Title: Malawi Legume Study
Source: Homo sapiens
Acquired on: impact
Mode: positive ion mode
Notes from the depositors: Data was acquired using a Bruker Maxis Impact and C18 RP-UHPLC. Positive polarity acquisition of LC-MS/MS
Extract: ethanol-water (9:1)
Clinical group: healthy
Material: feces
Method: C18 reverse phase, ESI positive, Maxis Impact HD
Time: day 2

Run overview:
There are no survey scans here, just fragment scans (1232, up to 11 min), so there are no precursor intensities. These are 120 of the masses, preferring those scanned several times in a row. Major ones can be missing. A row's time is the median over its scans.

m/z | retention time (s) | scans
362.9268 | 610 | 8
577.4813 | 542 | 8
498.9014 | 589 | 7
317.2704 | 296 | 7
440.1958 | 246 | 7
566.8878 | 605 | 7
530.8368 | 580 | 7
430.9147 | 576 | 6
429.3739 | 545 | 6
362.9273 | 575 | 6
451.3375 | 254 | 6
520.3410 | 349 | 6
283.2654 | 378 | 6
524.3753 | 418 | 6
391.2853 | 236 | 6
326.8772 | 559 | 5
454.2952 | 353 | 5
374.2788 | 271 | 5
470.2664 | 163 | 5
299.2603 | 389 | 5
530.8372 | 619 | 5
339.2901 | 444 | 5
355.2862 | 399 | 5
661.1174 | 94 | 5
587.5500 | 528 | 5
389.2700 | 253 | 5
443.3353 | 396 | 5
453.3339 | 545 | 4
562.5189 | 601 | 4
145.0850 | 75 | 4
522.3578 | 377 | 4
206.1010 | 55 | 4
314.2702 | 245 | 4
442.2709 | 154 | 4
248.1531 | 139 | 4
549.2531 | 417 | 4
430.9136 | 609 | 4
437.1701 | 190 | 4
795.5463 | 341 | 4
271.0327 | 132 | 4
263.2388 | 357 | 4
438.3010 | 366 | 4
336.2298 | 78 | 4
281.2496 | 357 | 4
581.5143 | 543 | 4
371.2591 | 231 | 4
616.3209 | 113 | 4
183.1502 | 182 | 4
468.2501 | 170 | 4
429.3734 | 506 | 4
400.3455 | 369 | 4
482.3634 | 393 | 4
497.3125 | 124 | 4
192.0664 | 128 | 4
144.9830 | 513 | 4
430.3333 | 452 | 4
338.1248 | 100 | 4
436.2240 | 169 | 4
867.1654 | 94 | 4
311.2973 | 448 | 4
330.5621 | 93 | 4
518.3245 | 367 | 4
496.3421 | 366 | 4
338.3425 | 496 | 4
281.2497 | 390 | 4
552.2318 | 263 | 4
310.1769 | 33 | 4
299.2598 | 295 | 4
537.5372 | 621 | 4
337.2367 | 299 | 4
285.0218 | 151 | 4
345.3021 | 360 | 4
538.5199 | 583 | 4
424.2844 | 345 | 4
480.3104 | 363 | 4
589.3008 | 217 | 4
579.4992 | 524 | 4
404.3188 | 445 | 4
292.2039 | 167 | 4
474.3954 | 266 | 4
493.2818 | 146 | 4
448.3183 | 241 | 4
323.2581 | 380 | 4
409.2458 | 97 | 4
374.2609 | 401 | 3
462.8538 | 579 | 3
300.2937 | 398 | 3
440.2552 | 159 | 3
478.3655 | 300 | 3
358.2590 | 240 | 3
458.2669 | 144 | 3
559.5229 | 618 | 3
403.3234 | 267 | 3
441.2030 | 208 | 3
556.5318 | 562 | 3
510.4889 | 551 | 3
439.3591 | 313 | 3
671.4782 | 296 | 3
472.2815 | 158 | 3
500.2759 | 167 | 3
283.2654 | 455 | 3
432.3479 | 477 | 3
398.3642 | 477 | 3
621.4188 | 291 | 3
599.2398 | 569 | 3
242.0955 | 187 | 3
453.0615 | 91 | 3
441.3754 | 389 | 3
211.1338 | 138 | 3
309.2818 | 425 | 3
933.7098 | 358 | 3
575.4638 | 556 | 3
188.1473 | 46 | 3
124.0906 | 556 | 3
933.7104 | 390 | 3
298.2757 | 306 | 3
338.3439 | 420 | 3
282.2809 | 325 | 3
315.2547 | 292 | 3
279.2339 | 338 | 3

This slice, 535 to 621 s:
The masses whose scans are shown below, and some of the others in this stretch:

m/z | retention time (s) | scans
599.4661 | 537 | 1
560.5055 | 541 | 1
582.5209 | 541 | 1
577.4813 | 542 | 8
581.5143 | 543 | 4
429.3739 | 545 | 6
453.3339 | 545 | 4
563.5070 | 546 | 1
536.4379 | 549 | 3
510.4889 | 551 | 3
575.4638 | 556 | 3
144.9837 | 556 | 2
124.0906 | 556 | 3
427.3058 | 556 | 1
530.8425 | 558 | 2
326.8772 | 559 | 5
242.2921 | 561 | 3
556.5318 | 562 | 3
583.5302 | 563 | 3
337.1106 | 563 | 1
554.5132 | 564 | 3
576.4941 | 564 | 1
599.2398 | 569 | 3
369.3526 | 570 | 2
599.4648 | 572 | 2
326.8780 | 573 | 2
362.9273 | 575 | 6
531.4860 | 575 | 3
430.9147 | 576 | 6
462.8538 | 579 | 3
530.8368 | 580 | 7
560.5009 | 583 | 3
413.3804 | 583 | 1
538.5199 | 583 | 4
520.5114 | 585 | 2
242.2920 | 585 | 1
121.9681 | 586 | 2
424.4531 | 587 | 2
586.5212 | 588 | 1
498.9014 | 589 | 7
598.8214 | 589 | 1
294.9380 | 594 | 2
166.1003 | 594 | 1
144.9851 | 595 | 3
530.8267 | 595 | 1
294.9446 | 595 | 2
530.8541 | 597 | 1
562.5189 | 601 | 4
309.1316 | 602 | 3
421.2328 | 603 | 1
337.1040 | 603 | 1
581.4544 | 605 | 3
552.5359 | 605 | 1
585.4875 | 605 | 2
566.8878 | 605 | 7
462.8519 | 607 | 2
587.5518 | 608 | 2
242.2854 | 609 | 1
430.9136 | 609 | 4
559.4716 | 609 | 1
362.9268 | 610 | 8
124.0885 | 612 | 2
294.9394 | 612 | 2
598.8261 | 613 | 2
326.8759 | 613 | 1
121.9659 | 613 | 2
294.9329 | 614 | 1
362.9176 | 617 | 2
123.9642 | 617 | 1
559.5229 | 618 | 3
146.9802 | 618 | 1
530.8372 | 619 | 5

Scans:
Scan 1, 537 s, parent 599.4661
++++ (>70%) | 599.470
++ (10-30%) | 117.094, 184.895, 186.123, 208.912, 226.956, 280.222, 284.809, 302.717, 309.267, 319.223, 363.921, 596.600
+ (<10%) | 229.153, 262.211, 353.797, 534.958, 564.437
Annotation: Tentative composition C38H63O5+. This scan alone may not settle the call. Some main peaks are unassigned, so the spectrum may be mixed.

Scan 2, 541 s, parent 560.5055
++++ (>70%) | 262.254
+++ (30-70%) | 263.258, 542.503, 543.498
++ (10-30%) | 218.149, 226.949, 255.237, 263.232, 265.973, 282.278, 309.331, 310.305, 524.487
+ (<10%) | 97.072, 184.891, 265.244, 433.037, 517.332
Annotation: Losses from the precursor: 2 H2O to 524.487. Tentative composition C36H66NO3+.

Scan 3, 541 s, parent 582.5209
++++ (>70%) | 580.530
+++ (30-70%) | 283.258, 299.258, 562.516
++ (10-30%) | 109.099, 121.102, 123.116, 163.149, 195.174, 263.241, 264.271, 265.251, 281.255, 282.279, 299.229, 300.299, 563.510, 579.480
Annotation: Losses from the precursor: HF to 562.516. Fragments with one fitting formula: 121.102 C9H13+.

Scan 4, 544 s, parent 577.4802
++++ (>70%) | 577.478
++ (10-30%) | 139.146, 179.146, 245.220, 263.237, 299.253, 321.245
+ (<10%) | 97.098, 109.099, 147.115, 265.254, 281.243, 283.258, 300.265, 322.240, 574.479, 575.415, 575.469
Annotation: No annotation.

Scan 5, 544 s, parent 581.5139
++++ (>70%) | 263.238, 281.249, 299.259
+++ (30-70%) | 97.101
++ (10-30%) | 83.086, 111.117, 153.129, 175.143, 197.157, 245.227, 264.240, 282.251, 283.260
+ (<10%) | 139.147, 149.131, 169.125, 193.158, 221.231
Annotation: C36H69O5+; most likely C36H68O5 as [M+H]+. No structure assigned.
Candidates for C36H68O5 [M+H]+, with the chance of each: 12-[(Z,12R)-12-hydroxyoctadec-9-enoyl]oxyoctadecanoic acid, CCCCCCC(O)CC=CCCCCCCCC(=O)OC(CCCCCC)CCCCCCCCCCC(=O)O, p=13% | 10-[(E)-17-carboxyheptadec-6-en-9-yl]oxyoctadecanoic acid, CCCCCC=CCC(CCCCCCCCC(=O)O)OC(CCCCCCCC)CCCCCCCCC(=O)O, p=4% | other, p=83%

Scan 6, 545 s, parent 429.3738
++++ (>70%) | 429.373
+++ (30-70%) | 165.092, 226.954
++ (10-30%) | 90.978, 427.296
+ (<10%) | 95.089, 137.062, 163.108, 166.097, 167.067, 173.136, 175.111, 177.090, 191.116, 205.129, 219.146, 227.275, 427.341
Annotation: Tentative composition C29H49O2+.

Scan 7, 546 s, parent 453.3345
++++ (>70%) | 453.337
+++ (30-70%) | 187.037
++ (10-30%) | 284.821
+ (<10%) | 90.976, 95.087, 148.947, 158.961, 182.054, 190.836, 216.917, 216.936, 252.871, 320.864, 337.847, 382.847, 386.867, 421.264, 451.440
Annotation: Tentative composition C30H45O3+. This scan alone may not settle the call.

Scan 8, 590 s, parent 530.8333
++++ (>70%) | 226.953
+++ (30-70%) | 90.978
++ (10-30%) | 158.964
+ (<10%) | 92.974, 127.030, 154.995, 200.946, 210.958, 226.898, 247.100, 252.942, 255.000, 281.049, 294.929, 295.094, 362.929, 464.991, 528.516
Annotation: Reads as inorganic or metal-containing ion.

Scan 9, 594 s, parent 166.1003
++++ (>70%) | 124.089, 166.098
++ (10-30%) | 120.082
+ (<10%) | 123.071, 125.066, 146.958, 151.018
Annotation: Losses from the precursor: C2H2O to 124.089. Tentative composition C8H12N3O+. This scan alone may not settle the call.

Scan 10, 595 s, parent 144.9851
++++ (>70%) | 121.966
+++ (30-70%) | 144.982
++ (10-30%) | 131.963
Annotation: Tentative composition C5H2N2NaS+. Some main peaks are unassigned, so the spectrum may be mixed.

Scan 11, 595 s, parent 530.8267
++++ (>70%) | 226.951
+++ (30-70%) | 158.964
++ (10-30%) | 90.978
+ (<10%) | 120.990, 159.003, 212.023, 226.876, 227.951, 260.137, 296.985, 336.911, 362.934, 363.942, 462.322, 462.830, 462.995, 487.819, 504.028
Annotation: Reads as inorganic or metal-containing ion.

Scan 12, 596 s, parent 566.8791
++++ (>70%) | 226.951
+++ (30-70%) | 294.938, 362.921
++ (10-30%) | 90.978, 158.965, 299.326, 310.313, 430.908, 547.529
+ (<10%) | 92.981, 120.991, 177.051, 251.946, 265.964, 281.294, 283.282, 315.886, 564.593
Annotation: Reads as inorganic or metal-containing ion. This scan alone may not settle the call.

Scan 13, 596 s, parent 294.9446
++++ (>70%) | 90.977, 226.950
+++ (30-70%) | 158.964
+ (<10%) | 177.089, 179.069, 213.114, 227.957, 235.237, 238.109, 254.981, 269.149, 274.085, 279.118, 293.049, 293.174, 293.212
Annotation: Reads as inorganic or metal-containing ion.

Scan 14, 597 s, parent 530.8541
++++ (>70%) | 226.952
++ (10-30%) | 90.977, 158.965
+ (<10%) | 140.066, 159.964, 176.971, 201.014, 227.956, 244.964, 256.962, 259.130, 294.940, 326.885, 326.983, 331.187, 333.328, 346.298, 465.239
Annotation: Reads as inorganic or metal-containing ion.

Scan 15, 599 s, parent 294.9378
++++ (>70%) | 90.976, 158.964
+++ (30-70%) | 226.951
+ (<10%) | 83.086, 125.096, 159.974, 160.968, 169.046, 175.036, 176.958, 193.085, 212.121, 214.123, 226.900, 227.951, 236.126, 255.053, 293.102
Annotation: Reads as salt cluster ion.

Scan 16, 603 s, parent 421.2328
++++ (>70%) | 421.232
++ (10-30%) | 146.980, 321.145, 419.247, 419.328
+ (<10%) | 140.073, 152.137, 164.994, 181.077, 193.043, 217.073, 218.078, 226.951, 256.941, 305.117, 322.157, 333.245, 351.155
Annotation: Tentative composition C18H39NaO7P+. This scan alone may not settle the call.

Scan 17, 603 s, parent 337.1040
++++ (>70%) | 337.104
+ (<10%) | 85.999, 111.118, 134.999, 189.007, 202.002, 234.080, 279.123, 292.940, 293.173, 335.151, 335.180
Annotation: Tentative composition C18H18NaO5+. This scan alone may not settle the call.

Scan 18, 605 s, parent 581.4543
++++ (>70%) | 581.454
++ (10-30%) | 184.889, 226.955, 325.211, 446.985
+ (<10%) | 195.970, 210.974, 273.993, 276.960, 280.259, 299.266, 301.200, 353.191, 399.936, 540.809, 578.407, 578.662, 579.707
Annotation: Tentative composition C36H62NaO4+. This scan alone may not settle the call.

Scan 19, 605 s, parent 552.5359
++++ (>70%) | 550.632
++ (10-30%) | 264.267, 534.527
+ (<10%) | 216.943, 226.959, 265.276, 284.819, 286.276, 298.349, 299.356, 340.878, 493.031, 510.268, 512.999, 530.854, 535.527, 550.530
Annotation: Losses from the precursor: H2O to 534.527. Assigned ions: 534.527 C35H68NO2+, 298.349 C20H44N+. Tentative composition C35H70NO3+. Some main peaks are unassigned, so the spectrum may be mixed.

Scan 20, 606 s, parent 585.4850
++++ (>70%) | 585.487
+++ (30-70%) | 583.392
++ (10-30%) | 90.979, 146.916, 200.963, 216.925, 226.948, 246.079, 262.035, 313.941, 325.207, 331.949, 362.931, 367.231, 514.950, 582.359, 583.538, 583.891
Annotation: Tentative composition C36H66NaO4+. This scan alone may not settle the call. Some main peaks are unassigned, so the spectrum may be mixed.

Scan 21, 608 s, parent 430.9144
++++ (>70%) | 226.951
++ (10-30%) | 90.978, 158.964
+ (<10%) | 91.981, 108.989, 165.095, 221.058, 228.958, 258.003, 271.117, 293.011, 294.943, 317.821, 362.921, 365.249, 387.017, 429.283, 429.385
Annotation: Reads as salt cluster ion.

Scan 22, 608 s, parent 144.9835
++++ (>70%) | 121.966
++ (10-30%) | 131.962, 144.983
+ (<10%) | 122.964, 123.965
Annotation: Tentative composition C5H2N2NaS+. This scan alone may not settle the call. Some main peaks are unassigned, so the spectrum may be mixed.

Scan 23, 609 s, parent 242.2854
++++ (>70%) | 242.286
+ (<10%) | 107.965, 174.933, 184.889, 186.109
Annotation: Tentative composition C16H36N+.

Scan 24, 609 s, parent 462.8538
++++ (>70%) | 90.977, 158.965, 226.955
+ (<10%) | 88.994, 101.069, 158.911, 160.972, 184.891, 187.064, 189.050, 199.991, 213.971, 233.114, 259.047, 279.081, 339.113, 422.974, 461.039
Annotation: Reads as inorganic or metal-containing ion.

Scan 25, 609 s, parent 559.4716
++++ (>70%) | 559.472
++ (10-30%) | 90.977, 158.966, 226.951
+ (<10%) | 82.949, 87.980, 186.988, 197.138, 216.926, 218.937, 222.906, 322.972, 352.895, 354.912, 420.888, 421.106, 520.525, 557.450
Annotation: Tentative composition C36H63O4+. This scan alone may not settle the call.

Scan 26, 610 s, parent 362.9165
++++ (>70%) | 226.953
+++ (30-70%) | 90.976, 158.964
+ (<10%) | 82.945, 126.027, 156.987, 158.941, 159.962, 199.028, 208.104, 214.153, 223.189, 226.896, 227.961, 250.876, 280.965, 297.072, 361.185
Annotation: Reads as inorganic or metal-containing ion.

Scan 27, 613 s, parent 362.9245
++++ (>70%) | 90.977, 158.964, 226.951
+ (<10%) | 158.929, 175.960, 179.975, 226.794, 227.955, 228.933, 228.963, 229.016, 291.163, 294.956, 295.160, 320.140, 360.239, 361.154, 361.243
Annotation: Reads as salt cluster ion.

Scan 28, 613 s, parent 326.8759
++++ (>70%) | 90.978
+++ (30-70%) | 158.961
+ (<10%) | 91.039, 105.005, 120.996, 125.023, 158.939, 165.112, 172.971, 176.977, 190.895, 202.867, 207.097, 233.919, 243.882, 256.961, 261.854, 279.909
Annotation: Reads as salt cluster ion (C2H4O4Cl2F3Na3K+). This scan alone may not settle the call.

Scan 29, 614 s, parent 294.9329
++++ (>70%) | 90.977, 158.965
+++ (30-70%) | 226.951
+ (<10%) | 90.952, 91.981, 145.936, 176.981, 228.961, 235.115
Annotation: Reads as inorganic or metal-containing ion.

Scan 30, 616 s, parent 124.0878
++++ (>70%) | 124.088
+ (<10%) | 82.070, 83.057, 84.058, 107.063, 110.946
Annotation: C6H10N3+; most likely C6H9N3 as [M+H]+. No structure assigned.

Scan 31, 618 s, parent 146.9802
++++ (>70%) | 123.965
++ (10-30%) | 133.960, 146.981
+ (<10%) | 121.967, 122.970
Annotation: Reads as inorganic or metal-containing ion.

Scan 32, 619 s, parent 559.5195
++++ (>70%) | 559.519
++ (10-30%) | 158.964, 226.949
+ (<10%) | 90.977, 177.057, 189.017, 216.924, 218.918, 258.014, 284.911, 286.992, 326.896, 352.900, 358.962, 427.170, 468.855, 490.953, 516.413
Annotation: Tentative composition C34H68N2NaO2+. Another ion of the same compound would help confirm this.

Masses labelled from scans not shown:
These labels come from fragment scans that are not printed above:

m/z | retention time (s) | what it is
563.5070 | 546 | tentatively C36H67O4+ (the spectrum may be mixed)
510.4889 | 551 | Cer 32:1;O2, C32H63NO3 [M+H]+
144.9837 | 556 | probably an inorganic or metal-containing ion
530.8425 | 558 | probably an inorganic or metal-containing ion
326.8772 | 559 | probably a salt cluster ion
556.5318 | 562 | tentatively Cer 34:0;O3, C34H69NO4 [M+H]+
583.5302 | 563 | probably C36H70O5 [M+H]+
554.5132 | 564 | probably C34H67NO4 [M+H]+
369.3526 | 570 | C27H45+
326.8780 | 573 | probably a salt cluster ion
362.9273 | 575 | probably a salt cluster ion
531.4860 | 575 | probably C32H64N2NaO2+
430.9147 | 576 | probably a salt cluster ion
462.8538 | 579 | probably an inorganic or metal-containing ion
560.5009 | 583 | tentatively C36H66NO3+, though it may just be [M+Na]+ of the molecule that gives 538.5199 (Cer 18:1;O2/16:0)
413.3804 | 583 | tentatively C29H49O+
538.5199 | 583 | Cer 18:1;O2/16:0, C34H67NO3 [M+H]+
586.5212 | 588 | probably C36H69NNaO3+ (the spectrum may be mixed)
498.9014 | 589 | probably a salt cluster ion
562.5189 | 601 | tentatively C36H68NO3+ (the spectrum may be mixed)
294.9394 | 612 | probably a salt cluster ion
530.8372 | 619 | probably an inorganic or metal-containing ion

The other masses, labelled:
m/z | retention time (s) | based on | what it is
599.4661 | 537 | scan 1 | tentatively C38H63O5+ (the spectrum may be mixed)
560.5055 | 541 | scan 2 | tentatively C36H66NO3+
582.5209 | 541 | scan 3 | unlabelled
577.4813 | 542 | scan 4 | unlabelled
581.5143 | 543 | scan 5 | probably C36H68O5 [M+H]+
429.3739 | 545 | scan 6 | tentatively C29H49O2+
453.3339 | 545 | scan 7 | tentatively C30H45O3+
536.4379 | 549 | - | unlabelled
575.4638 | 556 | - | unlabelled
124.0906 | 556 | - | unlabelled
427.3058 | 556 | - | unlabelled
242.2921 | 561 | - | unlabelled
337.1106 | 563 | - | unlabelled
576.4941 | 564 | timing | probably [M+Na]+ of the molecule that gives 554.5132 (C34H67NO4)
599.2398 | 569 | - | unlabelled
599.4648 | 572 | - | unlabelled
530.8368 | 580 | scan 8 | probably an inorganic or metal-containing ion
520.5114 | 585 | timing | probably [M+H-H2O]+ of the molecule that gives 538.5199 (Cer 18:1;O2/16:0)
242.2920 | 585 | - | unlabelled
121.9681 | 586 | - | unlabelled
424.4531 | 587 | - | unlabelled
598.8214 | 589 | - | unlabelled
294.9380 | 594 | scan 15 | probably a salt cluster ion
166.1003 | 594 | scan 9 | tentatively C8H12N3O+
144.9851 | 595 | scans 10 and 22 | tentatively C5H2N2NaS+ (the spectrum may be mixed)
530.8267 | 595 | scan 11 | probably an inorganic or metal-containing ion
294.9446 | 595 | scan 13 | probably an inorganic or metal-containing ion
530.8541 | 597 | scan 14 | probably an inorganic or metal-containing ion
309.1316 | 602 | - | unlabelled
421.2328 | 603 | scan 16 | tentatively C18H39NaO7P+
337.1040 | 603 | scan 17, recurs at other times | tentatively C18H18NaO5+ (perhaps background, or a peak's tail)
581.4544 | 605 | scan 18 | tentatively C36H62NaO4+
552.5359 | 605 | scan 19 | tentatively C35H70NO3+ (the spectrum may be mixed)
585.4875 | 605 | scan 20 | tentatively C36H66NaO4+ (the spectrum may be mixed)
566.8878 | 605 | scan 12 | probably an inorganic or metal-containing ion
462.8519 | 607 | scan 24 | probably an inorganic or metal-containing ion
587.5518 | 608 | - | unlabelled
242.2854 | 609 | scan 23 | tentatively C16H36N+
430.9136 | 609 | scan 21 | probably a salt cluster ion
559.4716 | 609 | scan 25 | tentatively C36H63O4+
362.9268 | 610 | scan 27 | probably a salt cluster ion
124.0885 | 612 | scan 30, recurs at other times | probably C6H9N3 [M+H]+ (perhaps background, or a peak's tail)
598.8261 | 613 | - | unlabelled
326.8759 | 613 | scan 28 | probably a salt cluster ion
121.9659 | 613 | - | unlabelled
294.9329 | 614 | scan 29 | probably an inorganic or metal-containing ion
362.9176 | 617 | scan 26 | probably an inorganic or metal-containing ion
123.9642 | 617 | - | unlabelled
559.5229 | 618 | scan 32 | tentatively C34H68N2NaO2+
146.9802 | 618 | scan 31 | probably an inorganic or metal-containing ion

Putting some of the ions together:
- At 564 s, 2 masses probably come from one molecule, C34H67NO4: 554.5132 [M+H]+ and 576.4941 [M+Na]+.
- At 583 s, 2 masses probably come from one molecule, Cer 18:1;O2/16:0 (C34H67NO3): 538.5199 [M+H]+ and 520.5114 [M+H-H2O]+.